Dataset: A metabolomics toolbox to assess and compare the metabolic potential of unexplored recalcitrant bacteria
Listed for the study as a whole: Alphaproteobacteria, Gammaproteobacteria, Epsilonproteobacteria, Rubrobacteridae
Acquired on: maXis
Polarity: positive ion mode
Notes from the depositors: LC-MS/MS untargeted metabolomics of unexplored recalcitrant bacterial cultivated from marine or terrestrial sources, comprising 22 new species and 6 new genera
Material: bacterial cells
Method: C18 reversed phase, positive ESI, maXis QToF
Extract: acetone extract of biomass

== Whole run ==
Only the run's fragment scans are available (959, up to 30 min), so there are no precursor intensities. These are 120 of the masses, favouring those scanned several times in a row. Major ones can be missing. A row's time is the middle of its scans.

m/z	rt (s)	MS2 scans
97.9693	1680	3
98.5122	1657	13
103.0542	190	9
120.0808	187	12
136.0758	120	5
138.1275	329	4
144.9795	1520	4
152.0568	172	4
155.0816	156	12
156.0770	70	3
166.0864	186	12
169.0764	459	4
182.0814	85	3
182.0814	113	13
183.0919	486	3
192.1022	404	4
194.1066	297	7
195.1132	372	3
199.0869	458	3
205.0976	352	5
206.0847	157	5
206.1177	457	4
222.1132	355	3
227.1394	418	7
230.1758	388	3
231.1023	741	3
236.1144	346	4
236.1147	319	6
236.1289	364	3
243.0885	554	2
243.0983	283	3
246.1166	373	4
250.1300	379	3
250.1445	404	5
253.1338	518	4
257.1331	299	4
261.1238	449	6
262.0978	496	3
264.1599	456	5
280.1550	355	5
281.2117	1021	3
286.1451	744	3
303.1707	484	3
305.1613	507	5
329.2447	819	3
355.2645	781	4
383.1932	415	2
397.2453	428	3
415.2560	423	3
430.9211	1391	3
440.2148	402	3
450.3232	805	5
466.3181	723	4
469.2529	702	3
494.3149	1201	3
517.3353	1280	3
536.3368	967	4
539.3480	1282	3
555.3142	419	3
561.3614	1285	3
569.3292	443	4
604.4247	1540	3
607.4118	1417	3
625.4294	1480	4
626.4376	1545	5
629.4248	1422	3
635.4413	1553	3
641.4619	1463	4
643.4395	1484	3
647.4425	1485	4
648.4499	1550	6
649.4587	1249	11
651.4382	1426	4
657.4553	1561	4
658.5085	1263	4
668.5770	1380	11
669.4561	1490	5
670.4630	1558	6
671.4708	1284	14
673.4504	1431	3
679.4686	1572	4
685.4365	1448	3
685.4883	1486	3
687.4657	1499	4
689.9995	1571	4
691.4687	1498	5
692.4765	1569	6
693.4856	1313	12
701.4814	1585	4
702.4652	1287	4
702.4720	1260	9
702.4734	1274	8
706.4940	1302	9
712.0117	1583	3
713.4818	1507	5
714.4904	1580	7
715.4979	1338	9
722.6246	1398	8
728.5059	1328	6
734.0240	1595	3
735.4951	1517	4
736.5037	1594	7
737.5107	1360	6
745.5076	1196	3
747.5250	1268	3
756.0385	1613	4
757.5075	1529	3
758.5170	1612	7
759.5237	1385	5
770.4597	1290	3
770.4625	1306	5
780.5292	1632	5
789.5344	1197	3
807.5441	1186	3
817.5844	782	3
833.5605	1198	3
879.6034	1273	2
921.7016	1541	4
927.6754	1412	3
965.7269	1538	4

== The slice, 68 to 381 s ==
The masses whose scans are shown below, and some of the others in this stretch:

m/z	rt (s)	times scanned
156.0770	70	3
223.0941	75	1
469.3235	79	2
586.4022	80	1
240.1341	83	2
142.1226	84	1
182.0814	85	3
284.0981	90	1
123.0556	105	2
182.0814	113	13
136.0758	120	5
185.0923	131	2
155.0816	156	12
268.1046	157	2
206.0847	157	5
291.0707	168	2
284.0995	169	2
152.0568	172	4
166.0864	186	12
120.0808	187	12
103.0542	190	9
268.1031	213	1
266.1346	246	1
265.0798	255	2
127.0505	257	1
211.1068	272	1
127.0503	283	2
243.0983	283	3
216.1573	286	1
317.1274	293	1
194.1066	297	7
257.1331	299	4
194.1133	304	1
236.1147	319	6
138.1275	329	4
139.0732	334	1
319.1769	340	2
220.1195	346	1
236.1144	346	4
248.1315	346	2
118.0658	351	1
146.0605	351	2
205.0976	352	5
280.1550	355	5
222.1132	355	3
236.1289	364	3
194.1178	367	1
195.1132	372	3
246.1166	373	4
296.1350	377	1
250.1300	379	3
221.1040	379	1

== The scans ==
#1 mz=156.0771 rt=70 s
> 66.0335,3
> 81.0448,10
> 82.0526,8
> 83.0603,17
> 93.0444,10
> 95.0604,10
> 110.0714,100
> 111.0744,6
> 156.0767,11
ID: Level 2: histidine | C6H9N3O2 | [M+H]+ | O=C(O)C(N)Cc1cnc[nH]1.
Peak assignments:
  81.0448 C4H5N2+ (piece *Cc1cnc[nH]1)
  83.0603 C4H7N2+ (piece *Cc1cnc[nH]1)
  93.0444 C5H5N2+
  95.0604 C5H7N2+
  110.0714 C5H8N3+ histidine immonium
  156.0767 C6H10N3O2+ precursor

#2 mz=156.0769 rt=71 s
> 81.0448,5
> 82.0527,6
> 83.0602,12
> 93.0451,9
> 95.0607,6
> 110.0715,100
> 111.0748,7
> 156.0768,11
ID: Putatively histidine (C6H9N3O2, [M+H]+): NC(Cc1cnc[nH]1)C(=O)O. Class: Organic acids and derivatives > Carboxylic acids and derivatives.
Peak assignments:
  81.0448 C4H5N2+ (piece *Cc1cnc[nH]1)
  83.0602 C4H7N2+ (piece *Cc1cnc[nH]1)
  93.0451 C5H5N2+
  95.0607 C5H7N2+
  110.0715 C5H8N3+ histidine immonium
  156.0768 C6H10N3O2+ precursor

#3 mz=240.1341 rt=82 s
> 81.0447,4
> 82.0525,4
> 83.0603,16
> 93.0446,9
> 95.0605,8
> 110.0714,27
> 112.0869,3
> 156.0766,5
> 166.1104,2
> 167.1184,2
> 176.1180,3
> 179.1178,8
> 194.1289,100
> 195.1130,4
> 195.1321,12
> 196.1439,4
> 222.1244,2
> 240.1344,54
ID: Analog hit: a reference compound | O=C(O)C(Cc1cnc[nH]1)NC1CCCC1 | [M+H]+ | delta +15.9949 | +O. Formula C11H17N3O3, [M+H]+. Most simply an extra oxygen (hydroxylated or oxidized form), position undetermined. Treat the relationship as a lead only.
Peak assignments:
  83.0603 C4H7N2+
  95.0605 C5H7N2+
  110.0714 C5H8N3+
  112.0869 C5H10N3+
  156.0766 C6H10N3O2+
  194.1289 C10H16N3O+
  196.1439 C10H18N3O+
  222.1244 C11H16N3O2+
  240.1344 C11H18N3O3+ precursor

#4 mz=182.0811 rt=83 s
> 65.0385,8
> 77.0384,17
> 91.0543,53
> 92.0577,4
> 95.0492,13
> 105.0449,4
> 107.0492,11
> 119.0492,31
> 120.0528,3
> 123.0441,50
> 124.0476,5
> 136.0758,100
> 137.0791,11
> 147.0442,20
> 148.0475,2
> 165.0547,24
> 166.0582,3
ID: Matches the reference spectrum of Tyrosine. Formula C9H11NO3, ion [M+H]+, structure NC(Cc1ccc(O)cc1)C(=O)O. Compound class: Organic acids and derivatives > Carboxylic acids and derivatives.
Peak assignments:
  65.0385 C5H5+
  77.0384 C6H5+
  91.0543 C7H7+
  95.0492 C6H7O+
  107.0492 C7H7O+
  119.0492 C8H7O+
  123.0441 C7H7O2+
  136.0758 C8H10NO+
  147.0442 C9H7O2+
  165.0547 C9H9O3+

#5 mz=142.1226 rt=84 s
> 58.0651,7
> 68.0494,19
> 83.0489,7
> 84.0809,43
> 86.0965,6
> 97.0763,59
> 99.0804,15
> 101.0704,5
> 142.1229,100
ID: Likely formula C8H15NO ([M+H]+, ion C8H16NO+).
Peak assignments:
  58.0651 C3H8N+
  68.0494 C4H6N+
  83.0489 C5H7O+
  84.0809 C5H10N+
  86.0965 C5H12N+
  142.1229 C8H16NO+ precursor

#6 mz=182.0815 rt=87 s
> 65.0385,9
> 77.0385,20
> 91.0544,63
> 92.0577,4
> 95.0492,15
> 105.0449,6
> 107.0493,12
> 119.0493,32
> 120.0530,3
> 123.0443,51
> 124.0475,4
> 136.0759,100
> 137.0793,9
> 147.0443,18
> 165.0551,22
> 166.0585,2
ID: Tyrosine, C9H11NO3, [M+H]+, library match (level 2). SMILES NC(Cc1ccc(O)cc1)C(=O)O. Belongs to Organic acids and derivatives / Carboxylic acids and derivatives.
Peak assignments:
  65.0385 C5H5+
  77.0385 C6H5+ phenyl
  91.0544 C7H7+ benzyl/tropylium
  95.0492 C6H7O+ (piece *c1ccc(O)cc1)
  107.0493 C7H7O+ hydroxybenzyl
  119.0493 C8H7O+
  123.0443 C7H7O2+
  136.0759 C8H10NO+ tyrosine immonium
  147.0443 C9H7O2+
  165.0551 C9H9O3+

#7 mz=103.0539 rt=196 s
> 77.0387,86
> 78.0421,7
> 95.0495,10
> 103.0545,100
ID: Ion formula C8H7+; adduct and structure open.
Peak assignments:
  77.0387 C6H5+
  103.0545 C8H7+ precursor

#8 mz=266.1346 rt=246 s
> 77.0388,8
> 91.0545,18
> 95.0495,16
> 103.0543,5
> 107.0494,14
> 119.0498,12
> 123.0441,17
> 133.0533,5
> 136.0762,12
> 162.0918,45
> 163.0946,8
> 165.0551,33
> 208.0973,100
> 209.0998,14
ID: By mass alone: 136.0762 C8H10NO+, 95.0495 C6H7O+.

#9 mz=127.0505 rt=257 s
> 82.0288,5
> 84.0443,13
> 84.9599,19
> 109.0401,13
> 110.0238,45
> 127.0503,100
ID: [M+H]+ of C5H6N2O2, probably Thymine, Cc1cnc(O)nc1O. Class: Diazines.
Peak assignments:
  82.0288 C4H4NO+
  84.0443 C4H6NO+
  109.0401 C5H5N2O+
  110.0238 C5H4NO2+
  127.0503 C5H7N2O2+ precursor
Possible structures for C5H6N2O2 [M+H]+ (probability):
  0.84 Thymine, Cc1cnc(O)nc1O
  0.16 other

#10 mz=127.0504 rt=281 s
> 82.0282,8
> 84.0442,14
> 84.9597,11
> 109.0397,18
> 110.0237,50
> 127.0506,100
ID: Ion formula C5H7N2O2+; adduct and structure open. Class: Diazines.
Peak assignments:
  82.0282 C4H4NO+
  84.0442 C4H6NO+
  109.0397 C5H5N2O+
  110.0237 C5H4NO2+
  127.0506 C5H7N2O2+ precursor

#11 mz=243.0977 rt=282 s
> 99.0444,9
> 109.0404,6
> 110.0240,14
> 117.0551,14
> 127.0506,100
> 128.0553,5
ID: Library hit: Thymidine; C10H14N2O5; [M+H]+; OC1CC(n2cc(C)c(=O)[nH]c2=O)OC1CO. Compound class: Nucleosides, nucleotides, and analogues / Pyrimidine nucleosides.
Peak assignments:
  99.0444 C5H7O2+
  109.0404 C5H5N2O+
  110.0240 C5H4NO2+
  117.0551 C5H9O3+ (piece *C1CC(O)C(CO)O1)
  127.0506 C5H7N2O2+ (piece *n1cc(C)c(=O)[nH]c1=O)

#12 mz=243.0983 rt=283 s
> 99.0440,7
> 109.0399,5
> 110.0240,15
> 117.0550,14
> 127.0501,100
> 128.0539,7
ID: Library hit: Thymidine; C10H14N2O5; [M+H]+; Cc1cn(C2CC(O)C(CO)O2)c(=O)[nH]c1=O.
Peak assignments:
  99.0440 C5H7O2+
  109.0399 C5H5N2O+
  110.0240 C5H4NO2+
  117.0550 C5H9O3+ (piece *C1CC(O)C(CO)O1)
  127.0501 C5H7N2O2+ (piece *n1cc(C)c(=O)[nH]c1=O)

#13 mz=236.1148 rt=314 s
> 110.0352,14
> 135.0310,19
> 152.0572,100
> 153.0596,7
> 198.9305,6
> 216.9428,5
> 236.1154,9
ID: Likely formula C10H13N5O2 ([M+H]+, ion C10H14N5O2+). Class: Imidazopyrimidines.
Peak assignments:
  110.0352 C4H4N3O+
  135.0310 C5H3N4O+
  152.0572 C5H6N5O+
  236.1154 C10H14N5O2+ precursor
Possible structures for C10H13N5O2 [M+H]+ (probability):
  0.18 3-methyl-N-(6-oxo-1,7-dihydropurin-2-yl)butanamide, CC(C)CC(=O)Nc1nc2nc[nH]c2c(=O)[nH]1
  0.06 N-(6-oxo-1,7-dihydropurin-2-yl)pentanamide, CCCCC(=O)Nc1nc2nc[nH]c2c(=O)[nH]1
  0.04 6-(tetrahydrofuran-2-ylmethoxy)-9H-purin-2-amine, Nc1nc(OCC2CCCO2)c2nc[nH]c2n1
  0.72 other

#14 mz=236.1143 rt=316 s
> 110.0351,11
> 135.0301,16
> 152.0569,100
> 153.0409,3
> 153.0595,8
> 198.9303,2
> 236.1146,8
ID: Likely formula C10H13N5O2 ([M+H]+, ion C10H14N5O2+). Class: Imidazopyrimidines.
Peak assignments:
  110.0351 C4H4N3O+
  135.0301 C5H3N4O+
  152.0569 C5H6N5O+
  236.1146 C10H14N5O2+ precursor
Possible structures for C10H13N5O2 [M+H]+ (probability):
  0.18 3-methyl-N-(6-oxo-1,7-dihydropurin-2-yl)butanamide, CC(C)CC(=O)Nc1nc2nc[nH]c2c(=O)[nH]1
  0.06 N-(6-oxo-1,7-dihydropurin-2-yl)pentanamide, CCCCC(=O)Nc1nc2nc[nH]c2c(=O)[nH]1
  0.04 6-(tetrahydrofuran-2-ylmethoxy)-9H-purin-2-amine, Nc1nc(OCC2CCCO2)c2nc[nH]c2n1
  0.72 other

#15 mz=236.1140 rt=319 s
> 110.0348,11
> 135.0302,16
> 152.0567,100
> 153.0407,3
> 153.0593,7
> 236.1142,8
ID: Likely formula C10H13N5O2 ([M+H]+, ion C10H14N5O2+).
Peak assignments:
  110.0348 C4H4N3O+
  135.0302 C5H3N4O+
  152.0567 C5H6N5O+
  236.1142 C10H14N5O2+ precursor
Possible structures for C10H13N5O2 [M+H]+ (probability):
  0.18 3-methyl-N-(6-oxo-1,7-dihydropurin-2-yl)butanamide, CC(C)CC(=O)Nc1nc2nc[nH]c2c(=O)[nH]1
  0.06 N-(6-oxo-1,7-dihydropurin-2-yl)pentanamide, CCCCC(=O)Nc1nc2nc[nH]c2c(=O)[nH]1
  0.04 6-(tetrahydrofuran-2-ylmethoxy)-9H-purin-2-amine, Nc1nc(OCC2CCCO2)c2nc[nH]c2n1
  0.72 other

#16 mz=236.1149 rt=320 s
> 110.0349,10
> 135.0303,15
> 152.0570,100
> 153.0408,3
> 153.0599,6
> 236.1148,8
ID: Ion formula C10H14N5O2+; adduct and structure open. Class: Imidazopyrimidines.
Peak assignments:
  110.0349 C4H4N3O+
  135.0303 C5H3N4O+
  152.0570 C5H6N5O+
  236.1148 C10H14N5O2+ precursor

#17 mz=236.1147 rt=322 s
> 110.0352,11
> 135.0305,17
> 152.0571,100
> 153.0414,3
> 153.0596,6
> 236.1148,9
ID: Ion formula C10H14N5O2+; adduct and structure open. Class: Imidazopyrimidines.
Peak assignments:
  110.0352 C4H4N3O+
  135.0305 C5H3N4O+
  152.0571 C5H6N5O+
  236.1148 C10H14N5O2+ precursor

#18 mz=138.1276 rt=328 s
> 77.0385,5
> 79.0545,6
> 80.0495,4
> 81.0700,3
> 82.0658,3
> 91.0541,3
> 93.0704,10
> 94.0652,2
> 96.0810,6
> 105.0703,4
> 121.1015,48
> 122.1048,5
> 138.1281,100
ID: Ion formula C9H16N+; adduct and structure open.
Peak assignments:
  79.0545 C6H7+
  80.0495 C5H6N+
  81.0700 C6H9+
  82.0658 C5H8N+
  93.0704 C7H9+
  94.0652 C6H8N+
  96.0810 C6H10N+
  121.1015 C9H13+
  138.1281 C9H16N+ precursor

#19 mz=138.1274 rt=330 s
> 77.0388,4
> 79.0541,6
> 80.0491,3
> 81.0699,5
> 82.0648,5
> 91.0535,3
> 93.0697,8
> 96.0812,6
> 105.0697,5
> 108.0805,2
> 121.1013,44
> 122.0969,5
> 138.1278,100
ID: Likely formula C9H15N ([M+H]+, ion C9H16N+).
Peak assignments:
  79.0541 C6H7+
  80.0491 C5H6N+
  81.0699 C6H9+
  82.0648 C5H8N+
  93.0697 C7H9+
  96.0812 C6H10N+
  108.0805 C7H10N+
  121.1013 C9H13+
  122.0969 C8H12N+
  138.1278 C9H16N+ precursor

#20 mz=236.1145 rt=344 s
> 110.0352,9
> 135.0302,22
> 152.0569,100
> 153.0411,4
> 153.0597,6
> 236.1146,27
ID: Ion formula C10H14N5O2+; adduct and structure open. Class: Imidazopyrimidines.
Peak assignments:
  110.0352 C4H4N3O+
  135.0302 C5H3N4O+
  152.0569 C5H6N5O+
  236.1146 C10H14N5O2+ precursor

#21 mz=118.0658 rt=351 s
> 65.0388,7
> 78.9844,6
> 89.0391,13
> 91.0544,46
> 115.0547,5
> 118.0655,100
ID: Ion formula C8H8N+; adduct and structure open.
Peak assignments:
  65.0388 C5H5+
  89.0391 C7H5+
  91.0544 C7H7+
  118.0655 C8H8N+ precursor

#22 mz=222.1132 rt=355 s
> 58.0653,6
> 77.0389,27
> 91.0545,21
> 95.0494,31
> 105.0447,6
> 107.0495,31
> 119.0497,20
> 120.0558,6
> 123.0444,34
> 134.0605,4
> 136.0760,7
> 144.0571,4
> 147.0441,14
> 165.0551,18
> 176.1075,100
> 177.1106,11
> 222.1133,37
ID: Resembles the [M+H]+ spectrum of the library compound (CCCCNC(Cc1ccc(O)cc1)C(=O)O, m/z 238.1438); the precursor differs by -CH4. Ion C12H16NO3+, neutral C12H15NO3. The link is tentative.
Peak assignments:
  58.0653 C3H8N+
  91.0545 C7H7+
  95.0494 C6H7O+
  119.0497 C8H7O+
  123.0444 C7H7O2+
  134.0605 C8H8NO+
  136.0760 C8H10NO+
  147.0441 C9H7O2+
  165.0551 C9H9O3+
  176.1075 C11H14NO+
  222.1133 C12H16NO3+ precursor

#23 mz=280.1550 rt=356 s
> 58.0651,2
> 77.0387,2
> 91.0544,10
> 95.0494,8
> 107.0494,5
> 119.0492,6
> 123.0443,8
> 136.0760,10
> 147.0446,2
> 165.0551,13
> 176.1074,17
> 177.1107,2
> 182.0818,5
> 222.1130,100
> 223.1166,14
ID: Ion formula C15H22NO4+; adduct and structure open. Class: Carboxylic acids and derivatives.
Peak assignments:
  91.0544 C7H7+
  95.0494 C6H7O+
  107.0494 C7H7O+
  119.0492 C8H7O+
  123.0443 C7H7O2+
  136.0760 C8H10NO+
  165.0551 C9H9O3+
  176.1074 C11H14NO+
  182.0818 C9H12NO3+
  222.1130 C12H16NO3+

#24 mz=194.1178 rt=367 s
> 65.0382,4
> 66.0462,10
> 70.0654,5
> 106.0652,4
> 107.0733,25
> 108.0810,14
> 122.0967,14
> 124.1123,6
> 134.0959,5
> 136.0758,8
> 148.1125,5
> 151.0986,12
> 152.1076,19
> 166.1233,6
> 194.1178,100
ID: Ion formula C11H16NO2+; adduct and structure open.
Peak assignments:
  65.0382 C5H5+
  70.0654 C4H8N+
  106.0652 C7H8N+
  107.0733 C7H9N+•
  108.0810 C7H10N+
  122.0967 C8H12N+
  124.1123 C8H14N+
  134.0959 C9H12N+
  136.0758 C8H10NO+
  148.1125 C10H14N+
  151.0986 C9H13NO+•
  152.1076 C9H14NO+
  166.1233 C10H16NO+
  194.1178 C11H16NO2+ precursor
Possible structures for C11H15NO2 [M+H]+ (probability):
  0.20 CC(=O)C1=C(C)NC(C)=C(C(C)=O)C1
  0.08 2-acetyl-3-pyrrolidin-1-ylcyclopent-2-en-1-one, CC(=O)C1=C(N2CCCC2)CCC1=O
  0.72 other

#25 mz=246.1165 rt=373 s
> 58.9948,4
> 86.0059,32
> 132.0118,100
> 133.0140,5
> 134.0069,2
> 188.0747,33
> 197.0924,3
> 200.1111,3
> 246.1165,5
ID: Likely formula C11H19NO3S ([M+H]+, ion C11H20NO3S+). Class: Carboxylic acids and derivatives.
Peak assignments:
  86.0059 C3H4NS+
  132.0118 C4H6NO2S+
  188.0747 C8H14NO2S+
  246.1165 C11H20NO3S+ precursor

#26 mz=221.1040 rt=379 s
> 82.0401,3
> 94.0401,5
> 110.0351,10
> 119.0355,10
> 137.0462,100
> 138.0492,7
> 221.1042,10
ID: Likely formula C10H12N4O2 ([M+H]+, ion C10H13N4O2+). Class: Imidazopyrimidines.
Peak assignments:
  94.0401 C4H4N3+
  110.0351 C4H4N3O+
  119.0355 C5H3N4+
  137.0462 C5H5N4O+
  221.1042 C10H13N4O2+ precursor
Possible structures for C10H12N4O2 [M+H]+ (probability):
  0.28 2-(6-oxo-1H-purin-9-yl)pentanal, CCCC(C=O)n1cnc2c(=O)[nH]cnc21
  0.13 9-[(E)-4-hydroxy-3-methylbut-2-enyl]-1H-purin-6-one, CC(=CCn1cnc2c(=O)[nH]cnc21)CO
  0.09 2-(6-oxo-1H-purin-7-yl)pentanal, CCCC(C=O)n1cnc2nc[nH]c(=O)c21
  0.07 9-(4-oxopentan-2-yl)-1H-purin-6-one, CC(=O)CC(C)n1cnc2c(=O)[nH]cnc21
  0.05 7-(4-oxopentan-2-yl)-1H-purin-6-one, CC(=O)CC(C)n1cnc2nc[nH]c(=O)c21
  0.38 other

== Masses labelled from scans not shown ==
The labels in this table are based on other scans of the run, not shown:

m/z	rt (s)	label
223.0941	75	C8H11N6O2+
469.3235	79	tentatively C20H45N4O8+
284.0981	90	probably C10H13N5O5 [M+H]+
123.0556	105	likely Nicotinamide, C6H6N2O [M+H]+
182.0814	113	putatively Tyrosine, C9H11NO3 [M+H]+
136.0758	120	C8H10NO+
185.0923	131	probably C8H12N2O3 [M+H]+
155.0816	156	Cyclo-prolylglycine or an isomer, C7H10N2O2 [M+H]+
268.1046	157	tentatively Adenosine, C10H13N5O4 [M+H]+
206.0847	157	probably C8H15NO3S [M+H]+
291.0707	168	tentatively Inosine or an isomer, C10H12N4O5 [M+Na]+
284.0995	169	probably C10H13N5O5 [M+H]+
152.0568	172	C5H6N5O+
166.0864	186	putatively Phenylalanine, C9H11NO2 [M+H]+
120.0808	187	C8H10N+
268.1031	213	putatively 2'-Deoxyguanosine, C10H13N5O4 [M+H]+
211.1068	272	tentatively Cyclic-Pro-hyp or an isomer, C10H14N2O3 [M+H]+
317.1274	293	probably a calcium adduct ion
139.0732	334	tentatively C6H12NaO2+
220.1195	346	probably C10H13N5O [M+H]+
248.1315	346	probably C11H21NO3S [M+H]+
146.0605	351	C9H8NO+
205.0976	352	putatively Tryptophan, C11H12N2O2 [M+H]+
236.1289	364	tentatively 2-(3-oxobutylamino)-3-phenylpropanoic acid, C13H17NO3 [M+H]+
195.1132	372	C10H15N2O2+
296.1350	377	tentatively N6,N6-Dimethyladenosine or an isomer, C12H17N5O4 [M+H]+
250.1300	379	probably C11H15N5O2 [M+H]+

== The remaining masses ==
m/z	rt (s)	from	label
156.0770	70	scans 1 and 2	putatively histidine, C6H9N3O2 [M+H]+
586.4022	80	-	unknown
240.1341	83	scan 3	probably C11H17N3O3 [M+H]+
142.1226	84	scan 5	probably C8H15NO [M+H]+
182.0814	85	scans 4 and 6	putatively Tyrosine, C9H11NO3 [M+H]+
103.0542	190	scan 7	C8H7+
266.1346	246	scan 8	unknown
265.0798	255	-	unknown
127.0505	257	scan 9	likely Thymine, C5H6N2O2 [M+H]+
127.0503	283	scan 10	C5H7N2O2+
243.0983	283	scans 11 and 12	putatively Thymidine, C10H14N2O5 [M+H]+
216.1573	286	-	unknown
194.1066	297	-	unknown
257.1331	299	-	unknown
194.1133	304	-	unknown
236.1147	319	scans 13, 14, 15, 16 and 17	probably C10H13N5O2 [M+H]+
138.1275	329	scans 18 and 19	probably C9H15N [M+H]+
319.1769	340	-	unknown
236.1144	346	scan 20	C10H14N5O2+
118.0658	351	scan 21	C8H8N+
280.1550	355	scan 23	C15H22NO4+
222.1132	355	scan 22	probably C12H15NO3 [M+H]+
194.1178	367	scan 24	C11H16NO2+
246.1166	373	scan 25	probably C11H19NO3S [M+H]+
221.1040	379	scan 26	probably C10H12N4O2 [M+H]+